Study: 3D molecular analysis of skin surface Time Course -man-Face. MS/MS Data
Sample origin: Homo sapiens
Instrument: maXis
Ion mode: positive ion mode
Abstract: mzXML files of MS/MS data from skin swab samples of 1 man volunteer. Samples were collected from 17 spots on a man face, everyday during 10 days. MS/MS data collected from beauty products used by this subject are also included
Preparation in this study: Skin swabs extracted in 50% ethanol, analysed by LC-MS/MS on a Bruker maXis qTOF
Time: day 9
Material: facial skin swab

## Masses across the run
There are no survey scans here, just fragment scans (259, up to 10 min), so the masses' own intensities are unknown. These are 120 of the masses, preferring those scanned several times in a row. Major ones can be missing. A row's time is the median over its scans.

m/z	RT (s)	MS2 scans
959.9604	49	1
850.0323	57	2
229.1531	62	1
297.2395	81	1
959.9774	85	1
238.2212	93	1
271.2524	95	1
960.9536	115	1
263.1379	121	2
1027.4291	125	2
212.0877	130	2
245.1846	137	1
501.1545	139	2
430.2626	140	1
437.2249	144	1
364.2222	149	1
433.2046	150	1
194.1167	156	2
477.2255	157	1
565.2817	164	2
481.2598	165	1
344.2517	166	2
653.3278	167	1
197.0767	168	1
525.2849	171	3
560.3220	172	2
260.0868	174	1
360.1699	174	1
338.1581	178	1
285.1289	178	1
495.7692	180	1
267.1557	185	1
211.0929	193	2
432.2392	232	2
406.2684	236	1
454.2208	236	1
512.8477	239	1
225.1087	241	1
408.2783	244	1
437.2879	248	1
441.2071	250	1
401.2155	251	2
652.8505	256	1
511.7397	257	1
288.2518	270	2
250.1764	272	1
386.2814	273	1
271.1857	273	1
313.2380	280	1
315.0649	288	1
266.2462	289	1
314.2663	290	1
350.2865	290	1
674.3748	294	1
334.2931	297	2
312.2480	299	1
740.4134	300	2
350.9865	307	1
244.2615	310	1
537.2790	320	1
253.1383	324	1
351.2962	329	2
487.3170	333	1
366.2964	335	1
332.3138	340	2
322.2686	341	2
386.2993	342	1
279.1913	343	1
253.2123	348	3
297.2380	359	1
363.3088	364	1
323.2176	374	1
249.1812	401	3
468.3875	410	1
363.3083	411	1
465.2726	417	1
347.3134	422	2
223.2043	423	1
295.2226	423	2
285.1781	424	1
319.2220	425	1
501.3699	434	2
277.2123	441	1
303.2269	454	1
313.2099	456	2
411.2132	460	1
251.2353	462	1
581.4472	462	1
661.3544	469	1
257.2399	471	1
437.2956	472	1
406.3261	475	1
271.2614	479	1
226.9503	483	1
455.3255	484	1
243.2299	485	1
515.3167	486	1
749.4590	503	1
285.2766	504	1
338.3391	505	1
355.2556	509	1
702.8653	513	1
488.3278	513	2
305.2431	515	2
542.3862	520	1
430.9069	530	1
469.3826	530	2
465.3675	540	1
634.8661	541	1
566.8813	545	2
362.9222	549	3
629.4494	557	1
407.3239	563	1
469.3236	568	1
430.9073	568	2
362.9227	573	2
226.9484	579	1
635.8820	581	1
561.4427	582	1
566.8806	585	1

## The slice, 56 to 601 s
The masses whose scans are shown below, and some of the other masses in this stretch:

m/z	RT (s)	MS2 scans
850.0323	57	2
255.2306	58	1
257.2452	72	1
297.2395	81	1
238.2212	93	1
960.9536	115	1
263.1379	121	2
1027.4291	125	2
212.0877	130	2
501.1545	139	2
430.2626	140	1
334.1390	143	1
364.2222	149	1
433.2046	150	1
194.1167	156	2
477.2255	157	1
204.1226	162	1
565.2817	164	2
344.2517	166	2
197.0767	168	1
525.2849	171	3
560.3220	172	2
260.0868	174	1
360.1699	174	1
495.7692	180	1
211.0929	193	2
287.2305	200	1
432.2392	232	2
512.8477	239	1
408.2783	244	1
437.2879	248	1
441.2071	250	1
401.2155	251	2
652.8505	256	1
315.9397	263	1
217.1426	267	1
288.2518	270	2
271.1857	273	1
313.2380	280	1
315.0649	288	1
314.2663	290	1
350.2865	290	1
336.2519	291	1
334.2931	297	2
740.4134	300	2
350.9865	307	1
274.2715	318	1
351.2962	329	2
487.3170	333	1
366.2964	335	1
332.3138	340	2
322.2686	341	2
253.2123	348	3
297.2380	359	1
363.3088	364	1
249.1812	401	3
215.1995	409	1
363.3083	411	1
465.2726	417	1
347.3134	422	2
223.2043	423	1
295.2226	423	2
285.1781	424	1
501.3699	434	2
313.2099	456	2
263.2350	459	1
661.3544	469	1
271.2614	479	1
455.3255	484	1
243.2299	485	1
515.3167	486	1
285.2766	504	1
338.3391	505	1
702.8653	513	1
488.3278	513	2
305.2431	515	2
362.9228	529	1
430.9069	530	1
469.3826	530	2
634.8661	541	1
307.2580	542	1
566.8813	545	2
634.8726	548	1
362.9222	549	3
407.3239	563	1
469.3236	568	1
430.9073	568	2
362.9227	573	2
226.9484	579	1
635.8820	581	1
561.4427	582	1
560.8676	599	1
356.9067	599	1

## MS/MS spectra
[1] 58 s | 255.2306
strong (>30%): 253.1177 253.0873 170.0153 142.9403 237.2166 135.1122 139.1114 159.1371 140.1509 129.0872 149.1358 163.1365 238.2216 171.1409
Tentative composition C16H31O2+. This scan alone may not settle the call. Much of the strong signal is not assigned to this ion.

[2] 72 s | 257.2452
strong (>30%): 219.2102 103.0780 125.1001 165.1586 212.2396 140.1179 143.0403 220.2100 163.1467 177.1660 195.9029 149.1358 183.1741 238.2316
Tentative composition C16H33O2+. This scan alone may not settle the call. Much of the strong signal is not assigned to this ion.

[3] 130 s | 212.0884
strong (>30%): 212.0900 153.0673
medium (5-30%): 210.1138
Tentative composition C8H15NNaO4+. Another ion of the same compound would help confirm this.

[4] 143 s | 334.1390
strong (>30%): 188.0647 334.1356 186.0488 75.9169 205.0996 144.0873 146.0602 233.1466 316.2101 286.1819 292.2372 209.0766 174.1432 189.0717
[M+H]+ of C16H19N3O5; a weak lead is Golotimod, NC(CCC(=O)NC(Cc1c[nH]c2ccccc12)C(=O)O)C(=O)O or something close to it. Much of the strong signal is not assigned to this ion.

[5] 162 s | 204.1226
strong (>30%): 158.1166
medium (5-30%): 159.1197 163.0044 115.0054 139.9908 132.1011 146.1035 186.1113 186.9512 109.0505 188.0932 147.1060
Tentative composition C9H18NO4+. This scan alone may not settle the call. (p = 0.87).
Fragment ions: 109.0505 C3H9O4+ (C6H9N lost) | 132.1011 C6H14NO2+ (C3H4O2 lost) | 158.1166 C8H16NO2+ (CH2O2 lost) | 186.1113 C9H16NO3+ (H2O lost) | 188.0932 C8H14NO4+ (CH4 lost)

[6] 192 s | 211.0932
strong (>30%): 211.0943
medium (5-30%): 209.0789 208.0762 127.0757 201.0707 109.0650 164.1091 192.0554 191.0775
Tentative composition C9H16NaO4+. Another ion of the same compound would help confirm this.

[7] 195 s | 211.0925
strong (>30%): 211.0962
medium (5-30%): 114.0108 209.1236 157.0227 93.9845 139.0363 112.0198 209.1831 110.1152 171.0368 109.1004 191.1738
Tentative composition C9H16NaO4+. Another ion of the same compound would help confirm this.

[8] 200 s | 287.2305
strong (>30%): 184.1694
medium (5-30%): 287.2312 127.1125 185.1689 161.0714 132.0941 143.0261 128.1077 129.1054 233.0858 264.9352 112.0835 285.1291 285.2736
Tentative composition C15H31N2O3+. This scan alone may not settle the call. (p = 0.68).
Fragment ions: 127.1125 C8H15O+ (C7H16N2O2 lost) | 128.1077 C7H14NO+ (C8H17NO2 lost) | 184.1694 C11H22NO+ (C4H9NO2 lost) | 287.2312 precursor
Ranked candidates for C15H30N2O3 [M+H]+: carboxymethyl-dimethyl-[3-(octanoylamino)propyl]azanium, CCCCCCCC(=O)NCCC[N+](C)(C)CC(=O)[O-] (29%) | other (71%)

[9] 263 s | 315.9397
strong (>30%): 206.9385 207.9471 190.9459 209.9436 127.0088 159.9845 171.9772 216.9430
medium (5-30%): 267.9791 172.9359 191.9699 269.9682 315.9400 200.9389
Reads as inorganic or metal-containing ion. (p = 0.65)

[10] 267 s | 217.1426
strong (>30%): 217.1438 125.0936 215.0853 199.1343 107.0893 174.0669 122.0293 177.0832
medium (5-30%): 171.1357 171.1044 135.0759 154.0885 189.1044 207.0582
Tentative composition C11H21O4+. This scan alone may not settle the call. Much of the strong signal is not assigned to this ion.

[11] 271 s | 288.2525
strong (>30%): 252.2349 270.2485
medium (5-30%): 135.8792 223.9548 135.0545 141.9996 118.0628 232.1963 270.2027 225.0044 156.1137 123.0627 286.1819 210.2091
Tentative composition C16H34NO3+. This scan alone may not settle the call. Much of the strong signal is not assigned to this ion.

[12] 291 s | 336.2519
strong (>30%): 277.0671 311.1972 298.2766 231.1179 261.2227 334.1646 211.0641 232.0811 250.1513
Tentative composition C18H35NNaO3+. Another ion of the same compound would help confirm this. Much of the strong signal is not assigned to this ion.

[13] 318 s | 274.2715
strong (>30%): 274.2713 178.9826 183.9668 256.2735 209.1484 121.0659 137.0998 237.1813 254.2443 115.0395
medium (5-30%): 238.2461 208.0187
Tentative composition C16H36NO2+. This scan alone may not settle the call. Much of the strong signal is not assigned to this ion.

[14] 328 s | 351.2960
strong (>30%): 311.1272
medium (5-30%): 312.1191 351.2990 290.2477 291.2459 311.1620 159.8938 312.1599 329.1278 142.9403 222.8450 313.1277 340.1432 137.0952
Tentative composition C19H40N2NaO2+. Another ion of the same compound would help confirm this. Much of the strong signal is not assigned to this ion.

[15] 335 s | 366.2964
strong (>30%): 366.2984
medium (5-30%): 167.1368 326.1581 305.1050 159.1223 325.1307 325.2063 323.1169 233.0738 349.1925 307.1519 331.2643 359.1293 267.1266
Tentative composition C20H41NNaO3+. Another ion of the same compound would help confirm this. Much of the strong signal is not assigned to this ion.

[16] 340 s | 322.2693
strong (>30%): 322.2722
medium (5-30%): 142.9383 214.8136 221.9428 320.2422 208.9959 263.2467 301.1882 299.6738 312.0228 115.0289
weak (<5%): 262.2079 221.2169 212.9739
Tentative composition C18H37NNaO2+. Another ion of the same compound would help confirm this.

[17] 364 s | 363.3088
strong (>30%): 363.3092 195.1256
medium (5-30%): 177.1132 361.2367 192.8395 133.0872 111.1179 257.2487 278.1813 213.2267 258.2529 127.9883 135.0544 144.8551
Tentative composition C20H43O5+.

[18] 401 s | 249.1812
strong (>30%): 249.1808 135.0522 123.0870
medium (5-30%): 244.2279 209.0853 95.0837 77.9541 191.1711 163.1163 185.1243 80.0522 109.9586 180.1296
Ion formula C14H26NaO2+; adduct and structure open. Another ion of the same compound would help confirm this. Much of the strong signal is not assigned to this ion.

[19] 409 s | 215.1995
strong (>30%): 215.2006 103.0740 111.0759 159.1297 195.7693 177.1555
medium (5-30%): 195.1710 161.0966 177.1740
Tentative composition C13H27O2+. This scan alone may not settle the call.

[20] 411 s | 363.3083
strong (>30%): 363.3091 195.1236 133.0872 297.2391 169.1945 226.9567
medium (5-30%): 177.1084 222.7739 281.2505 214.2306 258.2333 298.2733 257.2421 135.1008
[M+H]+ of C20H42O5; a weak lead is 3,6,9,12-Tetraoxatetracosan-1-ol, CCCCCCCCCCCCOCCOCCOCCOCCO or something close to it.

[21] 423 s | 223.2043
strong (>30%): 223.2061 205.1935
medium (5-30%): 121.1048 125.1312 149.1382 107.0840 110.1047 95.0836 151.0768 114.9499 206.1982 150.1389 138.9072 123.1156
Tentative composition C15H27O+. This scan alone may not settle the call.

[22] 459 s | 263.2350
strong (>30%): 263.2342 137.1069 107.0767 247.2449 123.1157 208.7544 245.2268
Tentative composition C18H31O+. This scan alone may not settle the call.

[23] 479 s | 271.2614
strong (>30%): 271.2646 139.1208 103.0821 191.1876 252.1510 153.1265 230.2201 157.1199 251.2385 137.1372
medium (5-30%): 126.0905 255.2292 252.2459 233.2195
Tentative composition C17H35O2+. This scan alone may not settle the call. Much of the strong signal is not assigned to this ion.

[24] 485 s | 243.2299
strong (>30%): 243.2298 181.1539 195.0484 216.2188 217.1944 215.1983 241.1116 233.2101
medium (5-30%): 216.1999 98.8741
Tentative composition C15H31O2+. This scan alone may not settle the call. Much of the strong signal is not assigned to this ion.

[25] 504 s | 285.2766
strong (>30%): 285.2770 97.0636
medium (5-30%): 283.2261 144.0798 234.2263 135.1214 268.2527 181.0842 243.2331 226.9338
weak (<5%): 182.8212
Tentative composition C18H37O2+. This scan alone may not settle the call.

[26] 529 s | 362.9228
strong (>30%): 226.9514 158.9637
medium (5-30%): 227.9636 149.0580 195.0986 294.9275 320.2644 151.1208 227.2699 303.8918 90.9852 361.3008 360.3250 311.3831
Reads as salt cluster ion. This scan alone may not settle the call. (p = 0.74)

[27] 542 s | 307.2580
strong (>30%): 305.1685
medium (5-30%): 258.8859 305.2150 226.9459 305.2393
Tentative composition C18H36NaO2+. Another ion of the same compound would help confirm this. Much of the strong signal is not assigned to this ion.

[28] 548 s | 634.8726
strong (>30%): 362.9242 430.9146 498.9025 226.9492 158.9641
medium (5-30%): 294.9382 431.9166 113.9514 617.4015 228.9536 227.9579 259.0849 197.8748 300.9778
Reads as salt cluster ion. (p = 0.65)

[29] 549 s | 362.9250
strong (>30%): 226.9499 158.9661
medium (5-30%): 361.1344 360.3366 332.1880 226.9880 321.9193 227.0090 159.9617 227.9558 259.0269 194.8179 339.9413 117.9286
Reads as salt cluster ion. (p = 0.65)

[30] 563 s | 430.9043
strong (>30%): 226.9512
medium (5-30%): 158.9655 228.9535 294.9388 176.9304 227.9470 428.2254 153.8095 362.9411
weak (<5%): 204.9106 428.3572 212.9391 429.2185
Reads as inorganic or metal-containing ion. (p = 0.65)

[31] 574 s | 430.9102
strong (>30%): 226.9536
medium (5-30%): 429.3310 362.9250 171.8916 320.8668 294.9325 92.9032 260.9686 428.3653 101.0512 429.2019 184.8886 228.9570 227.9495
Reads as salt cluster ion. (p = 0.65)

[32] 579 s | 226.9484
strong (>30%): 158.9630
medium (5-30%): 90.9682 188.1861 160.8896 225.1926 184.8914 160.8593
Reads as salt cluster ion. (p = 0.65)

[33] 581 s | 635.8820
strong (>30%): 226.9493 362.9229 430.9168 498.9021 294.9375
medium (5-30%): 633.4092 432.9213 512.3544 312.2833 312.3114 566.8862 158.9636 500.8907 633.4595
Reads as inorganic or metal-containing ion. (p = 0.65)

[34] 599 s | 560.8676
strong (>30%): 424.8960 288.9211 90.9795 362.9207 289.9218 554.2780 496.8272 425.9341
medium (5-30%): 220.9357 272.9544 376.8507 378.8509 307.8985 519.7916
Reads as inorganic or metal-containing ion. (p = 0.65)

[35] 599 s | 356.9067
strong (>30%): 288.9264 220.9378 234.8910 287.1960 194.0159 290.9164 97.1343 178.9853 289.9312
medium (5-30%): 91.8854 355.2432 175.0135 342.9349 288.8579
Reads as inorganic or metal-containing ion. (p = 0.65)

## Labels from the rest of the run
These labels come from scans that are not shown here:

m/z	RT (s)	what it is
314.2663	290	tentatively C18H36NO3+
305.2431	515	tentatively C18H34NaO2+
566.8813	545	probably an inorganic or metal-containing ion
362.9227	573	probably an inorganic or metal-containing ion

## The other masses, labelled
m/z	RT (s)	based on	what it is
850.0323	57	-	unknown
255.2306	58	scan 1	tentatively C16H31O2+ (the spectrum may be mixed)
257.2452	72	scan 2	tentatively C16H33O2+ (the spectrum may be mixed)
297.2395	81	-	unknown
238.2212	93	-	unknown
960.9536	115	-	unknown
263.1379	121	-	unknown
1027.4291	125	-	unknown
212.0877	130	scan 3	tentatively C8H15NNaO4+
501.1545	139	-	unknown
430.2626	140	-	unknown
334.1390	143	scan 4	tentatively Golotimod or an isomer, C16H19N3O5 [M+H]+ (the spectrum may be mixed)
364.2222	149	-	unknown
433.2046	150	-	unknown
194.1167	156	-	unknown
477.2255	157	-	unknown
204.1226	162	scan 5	tentatively C9H18NO4+
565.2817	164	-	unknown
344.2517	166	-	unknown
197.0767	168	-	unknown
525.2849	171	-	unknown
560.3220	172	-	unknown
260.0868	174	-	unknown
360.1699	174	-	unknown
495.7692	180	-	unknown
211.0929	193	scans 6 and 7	tentatively C9H16NaO4+
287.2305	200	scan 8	tentatively C15H31N2O3+
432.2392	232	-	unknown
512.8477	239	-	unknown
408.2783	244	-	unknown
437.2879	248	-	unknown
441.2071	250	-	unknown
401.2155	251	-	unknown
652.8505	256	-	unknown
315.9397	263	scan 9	probably an inorganic or metal-containing ion
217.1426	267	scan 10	tentatively C11H21O4+ (the spectrum may be mixed)
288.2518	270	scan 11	tentatively C16H34NO3+ (the spectrum may be mixed)
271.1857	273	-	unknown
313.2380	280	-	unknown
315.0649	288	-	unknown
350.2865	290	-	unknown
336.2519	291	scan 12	tentatively C18H35NNaO3+ (the spectrum may be mixed)
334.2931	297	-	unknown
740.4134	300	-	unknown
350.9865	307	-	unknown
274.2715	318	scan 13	tentatively C16H36NO2+ (the spectrum may be mixed)
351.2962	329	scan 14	tentatively C19H40N2NaO2+ (the spectrum may be mixed)
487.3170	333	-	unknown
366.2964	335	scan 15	tentatively C20H41NNaO3+ (the spectrum may be mixed)
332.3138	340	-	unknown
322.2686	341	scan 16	tentatively C18H37NNaO2+
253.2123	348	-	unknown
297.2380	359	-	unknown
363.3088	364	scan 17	tentatively C20H43O5+
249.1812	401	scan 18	probably C14H26NaO2+ (the spectrum may be mixed)
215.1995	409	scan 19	tentatively C13H27O2+
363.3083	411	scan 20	tentatively 3,6,9,12-Tetraoxatetracosan-1-ol or an isomer, C20H42O5 [M+H]+, usually a lab contaminant
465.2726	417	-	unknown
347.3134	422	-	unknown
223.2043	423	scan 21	tentatively C15H27O+
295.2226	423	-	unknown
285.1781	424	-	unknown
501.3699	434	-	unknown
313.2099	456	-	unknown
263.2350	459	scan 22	tentatively C18H31O+
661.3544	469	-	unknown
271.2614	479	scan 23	tentatively C17H35O2+ (the spectrum may be mixed)
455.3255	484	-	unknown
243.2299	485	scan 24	tentatively C15H31O2+ (the spectrum may be mixed)
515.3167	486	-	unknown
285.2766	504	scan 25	tentatively C18H37O2+
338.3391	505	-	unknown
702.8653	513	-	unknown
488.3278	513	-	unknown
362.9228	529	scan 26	probably a salt cluster ion
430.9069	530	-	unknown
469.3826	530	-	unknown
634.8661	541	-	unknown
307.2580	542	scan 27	tentatively C18H36NaO2+ (the spectrum may be mixed)
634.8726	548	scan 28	probably a salt cluster ion
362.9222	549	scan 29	probably a salt cluster ion
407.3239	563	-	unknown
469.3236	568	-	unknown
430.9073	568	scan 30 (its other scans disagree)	probably an inorganic or metal-containing ion
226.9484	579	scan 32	probably a salt cluster ion
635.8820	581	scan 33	probably an inorganic or metal-containing ion
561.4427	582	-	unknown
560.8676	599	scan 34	probably an inorganic or metal-containing ion
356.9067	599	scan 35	probably an inorganic or metal-containing ion